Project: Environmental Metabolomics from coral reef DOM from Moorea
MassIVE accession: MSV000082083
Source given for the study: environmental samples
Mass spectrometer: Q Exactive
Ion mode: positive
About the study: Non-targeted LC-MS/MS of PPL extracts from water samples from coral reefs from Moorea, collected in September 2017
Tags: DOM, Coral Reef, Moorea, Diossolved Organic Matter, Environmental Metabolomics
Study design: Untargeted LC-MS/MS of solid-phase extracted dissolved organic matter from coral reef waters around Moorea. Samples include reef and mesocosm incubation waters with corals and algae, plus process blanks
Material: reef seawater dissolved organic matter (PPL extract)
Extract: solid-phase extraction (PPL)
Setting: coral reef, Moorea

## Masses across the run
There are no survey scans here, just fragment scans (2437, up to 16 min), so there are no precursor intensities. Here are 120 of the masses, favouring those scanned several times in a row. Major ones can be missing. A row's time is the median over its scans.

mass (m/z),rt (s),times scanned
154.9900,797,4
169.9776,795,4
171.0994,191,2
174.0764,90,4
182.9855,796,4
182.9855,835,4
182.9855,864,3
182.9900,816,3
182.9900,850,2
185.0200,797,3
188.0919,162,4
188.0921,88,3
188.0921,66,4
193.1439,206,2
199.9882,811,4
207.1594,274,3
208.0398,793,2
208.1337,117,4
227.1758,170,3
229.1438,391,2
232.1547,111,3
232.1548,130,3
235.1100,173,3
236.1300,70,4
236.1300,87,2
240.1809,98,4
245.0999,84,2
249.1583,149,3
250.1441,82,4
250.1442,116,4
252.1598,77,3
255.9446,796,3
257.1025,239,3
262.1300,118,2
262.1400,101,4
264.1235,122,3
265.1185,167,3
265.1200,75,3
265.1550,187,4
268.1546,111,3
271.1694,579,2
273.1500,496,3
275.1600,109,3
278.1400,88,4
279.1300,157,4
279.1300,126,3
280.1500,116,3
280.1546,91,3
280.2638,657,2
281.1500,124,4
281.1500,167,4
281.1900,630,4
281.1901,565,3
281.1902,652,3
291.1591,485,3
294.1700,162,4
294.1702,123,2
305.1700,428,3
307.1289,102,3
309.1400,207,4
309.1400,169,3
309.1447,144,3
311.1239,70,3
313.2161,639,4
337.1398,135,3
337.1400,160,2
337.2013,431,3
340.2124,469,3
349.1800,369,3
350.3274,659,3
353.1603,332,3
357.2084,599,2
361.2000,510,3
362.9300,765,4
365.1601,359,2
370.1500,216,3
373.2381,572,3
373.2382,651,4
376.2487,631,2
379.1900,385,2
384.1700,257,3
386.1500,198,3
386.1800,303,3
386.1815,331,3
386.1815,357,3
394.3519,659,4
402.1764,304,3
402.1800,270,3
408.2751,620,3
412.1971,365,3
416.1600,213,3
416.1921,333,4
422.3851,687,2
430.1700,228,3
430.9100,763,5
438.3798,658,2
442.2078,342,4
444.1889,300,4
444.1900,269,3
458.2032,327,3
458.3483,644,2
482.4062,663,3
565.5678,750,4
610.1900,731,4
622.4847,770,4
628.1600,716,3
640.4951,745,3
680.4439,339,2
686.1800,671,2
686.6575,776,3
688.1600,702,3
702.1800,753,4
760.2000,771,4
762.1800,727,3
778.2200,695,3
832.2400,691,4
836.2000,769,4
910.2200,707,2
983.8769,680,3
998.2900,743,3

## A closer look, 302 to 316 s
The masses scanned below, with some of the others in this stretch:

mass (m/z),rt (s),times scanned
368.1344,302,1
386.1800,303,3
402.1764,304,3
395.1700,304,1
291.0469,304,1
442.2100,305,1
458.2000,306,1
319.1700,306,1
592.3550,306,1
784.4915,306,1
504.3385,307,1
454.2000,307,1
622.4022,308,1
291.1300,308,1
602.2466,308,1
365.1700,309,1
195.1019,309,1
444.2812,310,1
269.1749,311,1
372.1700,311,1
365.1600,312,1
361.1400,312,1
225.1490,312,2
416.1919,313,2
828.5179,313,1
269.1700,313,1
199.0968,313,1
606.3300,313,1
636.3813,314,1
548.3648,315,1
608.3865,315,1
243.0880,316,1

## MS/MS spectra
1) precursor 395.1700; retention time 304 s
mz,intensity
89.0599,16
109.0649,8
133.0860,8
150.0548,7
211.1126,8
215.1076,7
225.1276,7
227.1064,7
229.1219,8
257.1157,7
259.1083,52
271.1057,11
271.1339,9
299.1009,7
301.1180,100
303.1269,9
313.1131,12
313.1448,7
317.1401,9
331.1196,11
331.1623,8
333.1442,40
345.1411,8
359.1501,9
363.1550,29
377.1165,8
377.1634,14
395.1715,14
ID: The ion is C20H27O8+. This scan alone may not settle the call. Some main peaks are unassigned, so the spectrum may be mixed.

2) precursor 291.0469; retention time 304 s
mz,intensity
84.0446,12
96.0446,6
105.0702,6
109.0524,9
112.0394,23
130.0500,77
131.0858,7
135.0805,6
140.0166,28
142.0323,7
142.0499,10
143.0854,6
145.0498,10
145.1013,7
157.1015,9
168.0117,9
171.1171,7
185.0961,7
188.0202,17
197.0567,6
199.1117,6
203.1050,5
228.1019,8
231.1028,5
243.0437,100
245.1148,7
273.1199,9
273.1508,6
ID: Ion formula probably C10H15N2O4S2+. This scan alone may not settle the call.
Annotated peaks: 243.0437 C9H11N2O4S+; 197.0567 C8H9N2O4+; 188.0202 C7H10NOS2+; 168.0117 C7H6NO2S+; 145.0498 C6H9O4+; 142.0499 C6H8NO3+; 142.0323 C6H8NOS+; 140.0166 C6H6NOS+; 135.0805 C9H11O+; 131.0858 C10H11+; 130.0500 C5H8NO3+; 112.0394 C5H6NO2+; 105.0702 C8H9+; 96.0446 C5H6NO+; 84.0446 C4H6NO+

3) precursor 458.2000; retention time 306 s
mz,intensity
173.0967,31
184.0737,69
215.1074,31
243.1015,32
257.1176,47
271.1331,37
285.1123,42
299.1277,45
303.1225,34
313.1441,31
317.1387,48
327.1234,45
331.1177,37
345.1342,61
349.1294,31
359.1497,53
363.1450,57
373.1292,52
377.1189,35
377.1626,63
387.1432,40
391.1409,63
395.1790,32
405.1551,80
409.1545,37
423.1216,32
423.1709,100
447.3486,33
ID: Unassigned.

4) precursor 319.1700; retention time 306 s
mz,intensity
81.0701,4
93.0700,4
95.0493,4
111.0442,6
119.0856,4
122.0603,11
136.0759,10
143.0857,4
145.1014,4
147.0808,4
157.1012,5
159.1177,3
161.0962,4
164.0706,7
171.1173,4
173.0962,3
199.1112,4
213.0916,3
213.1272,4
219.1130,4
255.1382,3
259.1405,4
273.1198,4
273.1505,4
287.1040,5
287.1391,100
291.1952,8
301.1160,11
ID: Fragments with one fitting formula: 111.0442 C6H7O2+.

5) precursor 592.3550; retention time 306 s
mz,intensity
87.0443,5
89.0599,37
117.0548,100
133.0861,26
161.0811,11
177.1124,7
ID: [M+NH4]+ of C25H50O14, probably COC(=O)COCCOCCOCCOCCOCCOCCOCCOCCOCCOCCOCCO.
Possible structures for C25H50O14 [M+NH4]+ (probability): COC(=O)COCCOCCOCCOCCOCCOCCOCCOCCOCCOCCOCCO 0.74; not listed 0.26
Annotated peaks: 177.1124 C8H17O4+ (*CCOCCOCCOCCO); 161.0811 C7H13O4+; 133.0861 C6H13O3+ (*CCOCCOCCO); 117.0548 C5H9O3+; 89.0599 C4H9O2+ (*CCOCCO); 87.0443 C4H7O2+

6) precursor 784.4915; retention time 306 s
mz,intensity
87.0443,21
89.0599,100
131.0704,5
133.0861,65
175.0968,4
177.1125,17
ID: [M+NH4]+ of C34H70O18, probably HO-PEG17-OH, OCCOCCOCCOCCOCCOCCOCCOCCOCCOCCOCCOCCOCCOCCOCCOCCOCCO. Class: Organooxygen compounds.
Possible structures for C34H70O18 [M+NH4]+ (probability): HO-PEG17-OH, OCCOCCOCCOCCOCCOCCOCCOCCOCCOCCOCCOCCOCCOCCOCCOCCOCCO 0.87; not listed 0.13
Annotated peaks: 177.1125 C8H17O4+ (*CCOCCOCCOCCO); 133.0861 C6H13O3+ (*CCOCCOCCO); 131.0704 C6H11O3+; 89.0599 C4H9O2+ (*CCOCCO); 87.0443 C4H7O2+

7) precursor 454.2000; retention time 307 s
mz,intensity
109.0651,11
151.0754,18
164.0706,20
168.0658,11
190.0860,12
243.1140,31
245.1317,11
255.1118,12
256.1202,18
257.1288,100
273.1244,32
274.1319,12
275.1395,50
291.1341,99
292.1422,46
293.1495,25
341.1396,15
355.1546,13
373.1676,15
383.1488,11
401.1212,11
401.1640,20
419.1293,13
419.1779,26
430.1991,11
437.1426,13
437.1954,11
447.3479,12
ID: Fragments with one fitting formula: 168.0658 C8H10NO3+, 109.0651 C7H9O+.

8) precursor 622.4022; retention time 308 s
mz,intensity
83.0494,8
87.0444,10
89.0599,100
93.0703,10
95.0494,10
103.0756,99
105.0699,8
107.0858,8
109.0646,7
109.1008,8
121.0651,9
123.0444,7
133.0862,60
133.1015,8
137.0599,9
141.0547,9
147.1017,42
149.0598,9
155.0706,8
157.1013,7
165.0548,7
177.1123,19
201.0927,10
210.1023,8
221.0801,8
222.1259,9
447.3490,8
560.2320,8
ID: C27H60NO14+; most likely C27H56O14 as [M+NH4]+. No structure assigned.
Possible structures for C27H56O14 [M+NH4]+ (probability): COCCOCCOCCOCCOCCOCCOCCOCCOCCOCCOCCOCCOCCO 0.47; not listed 0.53
Annotated peaks: 177.1123 C8H17O4+; 165.0548 C9H9O3+; 157.1013 C12H13+; 155.0706 C8H11O3+; 149.0598 C9H9O2+; 147.1017 C7H15O3+; 141.0547 C7H9O3+; 137.0599 C8H9O2+; 133.1015 C10H13+; 133.0862 C6H13O3+; 123.0444 C7H7O2+; 121.0651 C8H9O+; 109.1008 C8H13+; 109.0646 C7H9O+; 107.0858 C8H11+; 105.0699 C8H9+; 103.0756 C5H11O2+; 95.0494 C6H7O+; 93.0703 C7H9+; 89.0599 C4H9O2+; 87.0444 C4H7O2+; 83.0494 C5H7O+

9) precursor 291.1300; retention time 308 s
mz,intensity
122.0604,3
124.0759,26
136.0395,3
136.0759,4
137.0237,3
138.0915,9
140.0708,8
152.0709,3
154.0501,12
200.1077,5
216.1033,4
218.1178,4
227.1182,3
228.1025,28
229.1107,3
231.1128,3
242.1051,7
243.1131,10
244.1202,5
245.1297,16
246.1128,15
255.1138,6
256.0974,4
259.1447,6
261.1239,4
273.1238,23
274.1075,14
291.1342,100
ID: Fragments with one fitting formula: 154.0501 C7H8NO3+, 152.0709 C8H10NO2+, 140.0708 C7H10NO2+, 138.0915 C8H12NO+, 136.0759 C8H10NO+, 124.0759 C7H10NO+, 122.0604 C7H8NO+.

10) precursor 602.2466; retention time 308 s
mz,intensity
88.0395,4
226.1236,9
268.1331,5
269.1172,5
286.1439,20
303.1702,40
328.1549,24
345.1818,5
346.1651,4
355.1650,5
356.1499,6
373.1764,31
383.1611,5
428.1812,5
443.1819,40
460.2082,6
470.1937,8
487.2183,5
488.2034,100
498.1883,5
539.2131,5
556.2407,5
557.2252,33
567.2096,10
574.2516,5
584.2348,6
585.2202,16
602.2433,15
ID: C28H36N5O10+; most likely C28H35N5O10 as [M+H]+. No structure assigned.
Annotated peaks: 602.2433 precursor; 585.2202 C28H33N4O10+; 584.2348 C28H34N5O9+; 574.2516 C27H36N5O9+; 567.2096 C28H31N4O9+; 557.2252 C27H33N4O9+; 556.2407 C27H34N5O8+; 539.2131 C27H31N4O8+; 498.1883 C25H28N3O8+; 488.2034 C24H30N3O8+; 487.2183 C24H31N4O7+; 470.1937 C24H28N3O7+; 460.2082 C23H30N3O7+; 443.1819 C23H27N2O7+; 428.1812 C22H26N3O6+; 383.1611 C21H23N2O5+; 373.1764 C20H25N2O5+; 356.1499 C20H22NO5+; 355.1650 C20H23N2O4+; 346.1651 C19H24NO5+; 345.1818 C19H25N2O4+; 328.1549 C19H22NO4+; 303.1702 C17H23N2O3+; 286.1439 C17H20NO3+; 269.1172 C17H17O3+; 268.1331 C17H18NO2+; 226.1236 C15H16NO+; 88.0395 C3H6NO2+

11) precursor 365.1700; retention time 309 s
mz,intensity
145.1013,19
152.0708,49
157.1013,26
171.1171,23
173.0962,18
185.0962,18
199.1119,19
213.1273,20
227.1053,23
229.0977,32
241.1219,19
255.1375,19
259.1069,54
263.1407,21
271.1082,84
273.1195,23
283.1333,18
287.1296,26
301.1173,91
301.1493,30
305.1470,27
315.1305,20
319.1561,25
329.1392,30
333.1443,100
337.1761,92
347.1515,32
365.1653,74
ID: Neutral losses: CO to 337.1761, CH4O to 333.1443. Fragments with one fitting formula: 171.1171 C13H15+, 157.1013 C12H13+, 152.0708 C8H10NO2+.

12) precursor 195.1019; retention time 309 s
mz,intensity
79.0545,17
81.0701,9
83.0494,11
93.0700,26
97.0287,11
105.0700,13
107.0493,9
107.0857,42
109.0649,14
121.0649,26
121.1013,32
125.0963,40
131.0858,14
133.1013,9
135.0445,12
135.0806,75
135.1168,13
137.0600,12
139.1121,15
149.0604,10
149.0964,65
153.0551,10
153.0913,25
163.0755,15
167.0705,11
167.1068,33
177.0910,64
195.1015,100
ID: C11H15O3+; most likely C11H14O3 as [M+H]+. No structure assigned.
Possible structures for C11H14O3 [M+H]+ (probability): Dehydrololiolide, (R)-, CC1(C)CC(=O)CC2(C)OC(=O)C=C12 0.17; not listed 0.83
Annotated peaks: 195.1015 precursor; 177.0910 C11H13O2+; 167.1068 C10H15O2+; 167.0705 C9H11O3+; 163.0755 C10H11O2+; 153.0913 C9H13O2+; 153.0551 C8H9O3+; 149.0964 C10H13O+; 149.0604 C9H9O2+; 139.1121 C9H15O+; 137.0600 C8H9O2+; 135.0806 C9H11O+; 135.0445 C8H7O2+; 133.1013 C10H13+; 131.0858 C10H11+; 125.0963 C8H13O+; 121.1013 C9H13+; 121.0649 C8H9O+; 109.0649 C7H9O+; 107.0857 C8H11+; 107.0493 C7H7O+; 105.0700 C8H9+; 97.0287 C5H5O2+; 93.0700 C7H9+; 83.0494 C5H7O+; 81.0701 C6H9+; 79.0545 C6H7+

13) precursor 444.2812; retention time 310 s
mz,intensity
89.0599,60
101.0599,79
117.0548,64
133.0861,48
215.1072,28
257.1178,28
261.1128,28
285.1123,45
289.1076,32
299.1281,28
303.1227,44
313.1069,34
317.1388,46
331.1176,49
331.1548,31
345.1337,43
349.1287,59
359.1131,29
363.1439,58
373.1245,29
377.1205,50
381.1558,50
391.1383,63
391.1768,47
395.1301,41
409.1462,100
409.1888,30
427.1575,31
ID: The ion is C19H42NO10+. This scan alone may not settle the call. Some main peaks are unassigned, so the spectrum may be mixed.

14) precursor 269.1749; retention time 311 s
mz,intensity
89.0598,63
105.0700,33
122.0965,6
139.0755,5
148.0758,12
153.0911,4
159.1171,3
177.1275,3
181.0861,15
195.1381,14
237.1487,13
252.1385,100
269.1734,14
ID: C15H25O4+; most likely C15H24O4 as [M+H]+. No structure assigned. This scan alone may not settle the call.
Annotated peaks: 269.1734 precursor; 237.1487 C14H21O3+; 195.1381 C12H19O2+; 181.0861 C10H13O3+; 153.0911 C9H13O2+; 139.0755 C8H11O2+; 105.0700 C8H9+

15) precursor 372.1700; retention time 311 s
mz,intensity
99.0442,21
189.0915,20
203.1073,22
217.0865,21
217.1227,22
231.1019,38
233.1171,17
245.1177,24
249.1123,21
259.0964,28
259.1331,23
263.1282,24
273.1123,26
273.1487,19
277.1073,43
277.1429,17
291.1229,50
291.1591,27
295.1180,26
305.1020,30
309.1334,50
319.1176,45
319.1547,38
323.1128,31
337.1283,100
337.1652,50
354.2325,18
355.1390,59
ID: Likely calcium adduct ion: CaC16H30NO6+.

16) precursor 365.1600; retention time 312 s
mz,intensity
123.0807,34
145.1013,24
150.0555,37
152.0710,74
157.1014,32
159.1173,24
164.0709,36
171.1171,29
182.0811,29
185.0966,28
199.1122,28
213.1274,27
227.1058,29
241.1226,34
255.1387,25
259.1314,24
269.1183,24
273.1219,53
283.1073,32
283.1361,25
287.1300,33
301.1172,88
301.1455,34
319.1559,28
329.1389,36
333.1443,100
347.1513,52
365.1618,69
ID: The ion is C19H25O7+. This scan alone may not settle the call.

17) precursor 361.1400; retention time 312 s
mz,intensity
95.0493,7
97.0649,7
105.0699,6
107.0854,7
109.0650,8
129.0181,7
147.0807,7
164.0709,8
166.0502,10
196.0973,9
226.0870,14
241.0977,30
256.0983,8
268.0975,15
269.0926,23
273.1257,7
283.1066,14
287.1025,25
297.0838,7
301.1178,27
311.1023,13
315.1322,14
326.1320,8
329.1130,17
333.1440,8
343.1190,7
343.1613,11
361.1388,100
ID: C18H21N2O6+; most likely C18H20N2O6 as [M+H]+. No structure assigned.
Annotated peaks: 361.1388 precursor; 333.1440 C17H21N2O5+; 329.1130 C17H17N2O5+; 311.1023 C17H15N2O4+; 301.1178 C16H17N2O4+; 287.1025 C15H15N2O4+; 269.0926 C15H13N2O3+; 268.0975 C16H14NO3+; 241.0977 C14H13N2O2+; 226.0870 C14H12NO2+; 196.0973 C10H14NO3+; 166.0502 C8H8NO3+; 164.0709 C9H10NO2+; 147.0807 C10H11O+; 129.0181 C5H5O4+; 109.0650 C7H9O+; 107.0854 C8H11+; 105.0699 C8H9+; 97.0649 C6H9O+; 95.0493 C6H7O+

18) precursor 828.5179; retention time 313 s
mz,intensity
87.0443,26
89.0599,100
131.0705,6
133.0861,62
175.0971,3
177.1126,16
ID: [M+NH4]+ of C36H74O19, probably OCCOCCOCCOCCOCCOCCOCCOCCOCCOCCOCCOCCOCCOCCOCCOCCOCCOCCO.
Possible structures for C36H74O19 [M+NH4]+ (probability): OCCOCCOCCOCCOCCOCCOCCOCCOCCOCCOCCOCCOCCOCCOCCOCCOCCOCCO 0.70; not listed 0.30
Annotated peaks: 177.1126 C8H17O4+ (*CCOCCOCCOCCO); 133.0861 C6H13O3+ (*CCOCCOCCO); 131.0705 C6H11O3+; 89.0599 C4H9O2+ (*CCOCCO); 87.0443 C4H7O2+

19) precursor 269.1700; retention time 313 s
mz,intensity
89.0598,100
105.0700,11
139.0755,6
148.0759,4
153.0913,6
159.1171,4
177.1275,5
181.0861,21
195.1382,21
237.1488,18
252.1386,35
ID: Fragments with one fitting formula: 105.0700 C8H9+, 89.0598 C4H9O2+.

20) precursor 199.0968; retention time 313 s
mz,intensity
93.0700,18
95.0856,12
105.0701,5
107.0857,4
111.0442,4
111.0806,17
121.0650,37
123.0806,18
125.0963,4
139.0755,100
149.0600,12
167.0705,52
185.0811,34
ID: C10H15O4+; most likely C10H14O4 as [M+H]+. No structure assigned.
Annotated peaks: 185.0811 C9H13O4+; 167.0705 C9H11O3+; 149.0600 C9H9O2+; 139.0755 C8H11O2+; 123.0806 C8H11O+; 121.0650 C8H9O+; 111.0806 C7H11O+; 111.0442 C6H7O2+; 107.0857 C8H11+; 105.0701 C8H9+; 95.0856 C7H11+; 93.0700 C7H9+

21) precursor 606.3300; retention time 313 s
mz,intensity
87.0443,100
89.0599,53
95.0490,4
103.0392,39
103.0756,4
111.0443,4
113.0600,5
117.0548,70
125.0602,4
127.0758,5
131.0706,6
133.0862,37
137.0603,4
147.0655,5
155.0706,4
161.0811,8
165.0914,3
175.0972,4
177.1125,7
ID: Fragments with one fitting formula: 161.0811 C7H13O4+, 133.0862 C6H13O3+, 131.0706 C6H11O3+, 117.0548 C5H9O3+, 103.0392 C4H7O3+, 89.0599 C4H9O2+, 87.0443 C4H7O2+. Ranked ion formulas (unconfirmed): C32H48NO10+, score 0.18.

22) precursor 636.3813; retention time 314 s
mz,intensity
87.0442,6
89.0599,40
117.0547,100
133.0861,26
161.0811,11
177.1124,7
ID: [M+NH4]+ of C27H54O15, probably COC(=O)COCCOCCOCCOCCOCCOCCOCCOCCOCCOCCOCCOCCO.
Possible structures for C27H54O15 [M+NH4]+ (probability): COC(=O)COCCOCCOCCOCCOCCOCCOCCOCCOCCOCCOCCOCCO 0.74; O=C(O)CCOCCOCCOCCOCCOCCOCCOCCOCCOCCOCCOCCOCCO 0.06; not listed 0.20
Annotated peaks: 177.1124 C8H17O4+ (*CCOCCOCCOCCO); 161.0811 C7H13O4+; 133.0861 C6H13O3+ (*CCOCCOCCO); 117.0547 C5H9O3+; 89.0599 C4H9O2+ (*CCOCCO); 87.0442 C4H7O2+

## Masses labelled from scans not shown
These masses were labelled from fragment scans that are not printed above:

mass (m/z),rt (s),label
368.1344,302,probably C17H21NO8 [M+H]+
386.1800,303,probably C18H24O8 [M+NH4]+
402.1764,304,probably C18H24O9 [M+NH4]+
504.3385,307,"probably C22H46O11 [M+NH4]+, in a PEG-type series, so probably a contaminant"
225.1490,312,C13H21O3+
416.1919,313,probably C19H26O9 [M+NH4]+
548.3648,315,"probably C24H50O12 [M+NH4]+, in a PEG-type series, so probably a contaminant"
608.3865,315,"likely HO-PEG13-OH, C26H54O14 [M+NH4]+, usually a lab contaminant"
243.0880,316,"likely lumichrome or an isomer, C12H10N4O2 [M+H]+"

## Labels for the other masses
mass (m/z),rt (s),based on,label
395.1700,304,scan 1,probably C20H27O8+ (the spectrum may be mixed)
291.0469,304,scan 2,tentatively C10H15N2O4S2+
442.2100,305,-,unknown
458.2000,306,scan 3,unknown
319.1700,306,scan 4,unknown
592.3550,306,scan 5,"likely COC(=O)COCCOCCOCCOCCOCCOCCOCCOCCOCCOCCOCCO, C25H50O14 [M+NH4]+, usually a lab contaminant"
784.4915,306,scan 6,"likely HO-PEG17-OH, C34H70O18 [M+NH4]+, usually a lab contaminant"
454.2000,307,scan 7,unknown
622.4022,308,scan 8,"probably C27H56O14 [M+NH4]+, in a PEG-type series, so probably a contaminant"
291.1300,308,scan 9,unknown
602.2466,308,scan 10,probably C28H35N5O10 [M+H]+
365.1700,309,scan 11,unknown
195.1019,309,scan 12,probably C11H14O3 [M+H]+
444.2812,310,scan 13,probably C19H42NO10+ (the spectrum may be mixed)
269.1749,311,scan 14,probably C15H24O4 [M+H]+
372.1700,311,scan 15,probably a calcium adduct ion
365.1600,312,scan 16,probably C19H25O7+
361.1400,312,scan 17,probably C18H20N2O6 [M+H]+
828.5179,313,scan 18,"likely OCCOCCOCCOCCOCCOCCOCCOCCOCCOCCOCCOCCOCCOCCOCCOCCOCCOCCO, C36H74O19 [M+NH4]+, usually a lab contaminant"
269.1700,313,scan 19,unknown
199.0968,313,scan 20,probably C10H14O4 [M+H]+
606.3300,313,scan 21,unknown
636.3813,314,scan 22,"likely COC(=O)COCCOCCOCCOCCOCCOCCOCCOCCOCCOCCOCCOCCO, C27H54O15 [M+NH4]+, usually a lab contaminant"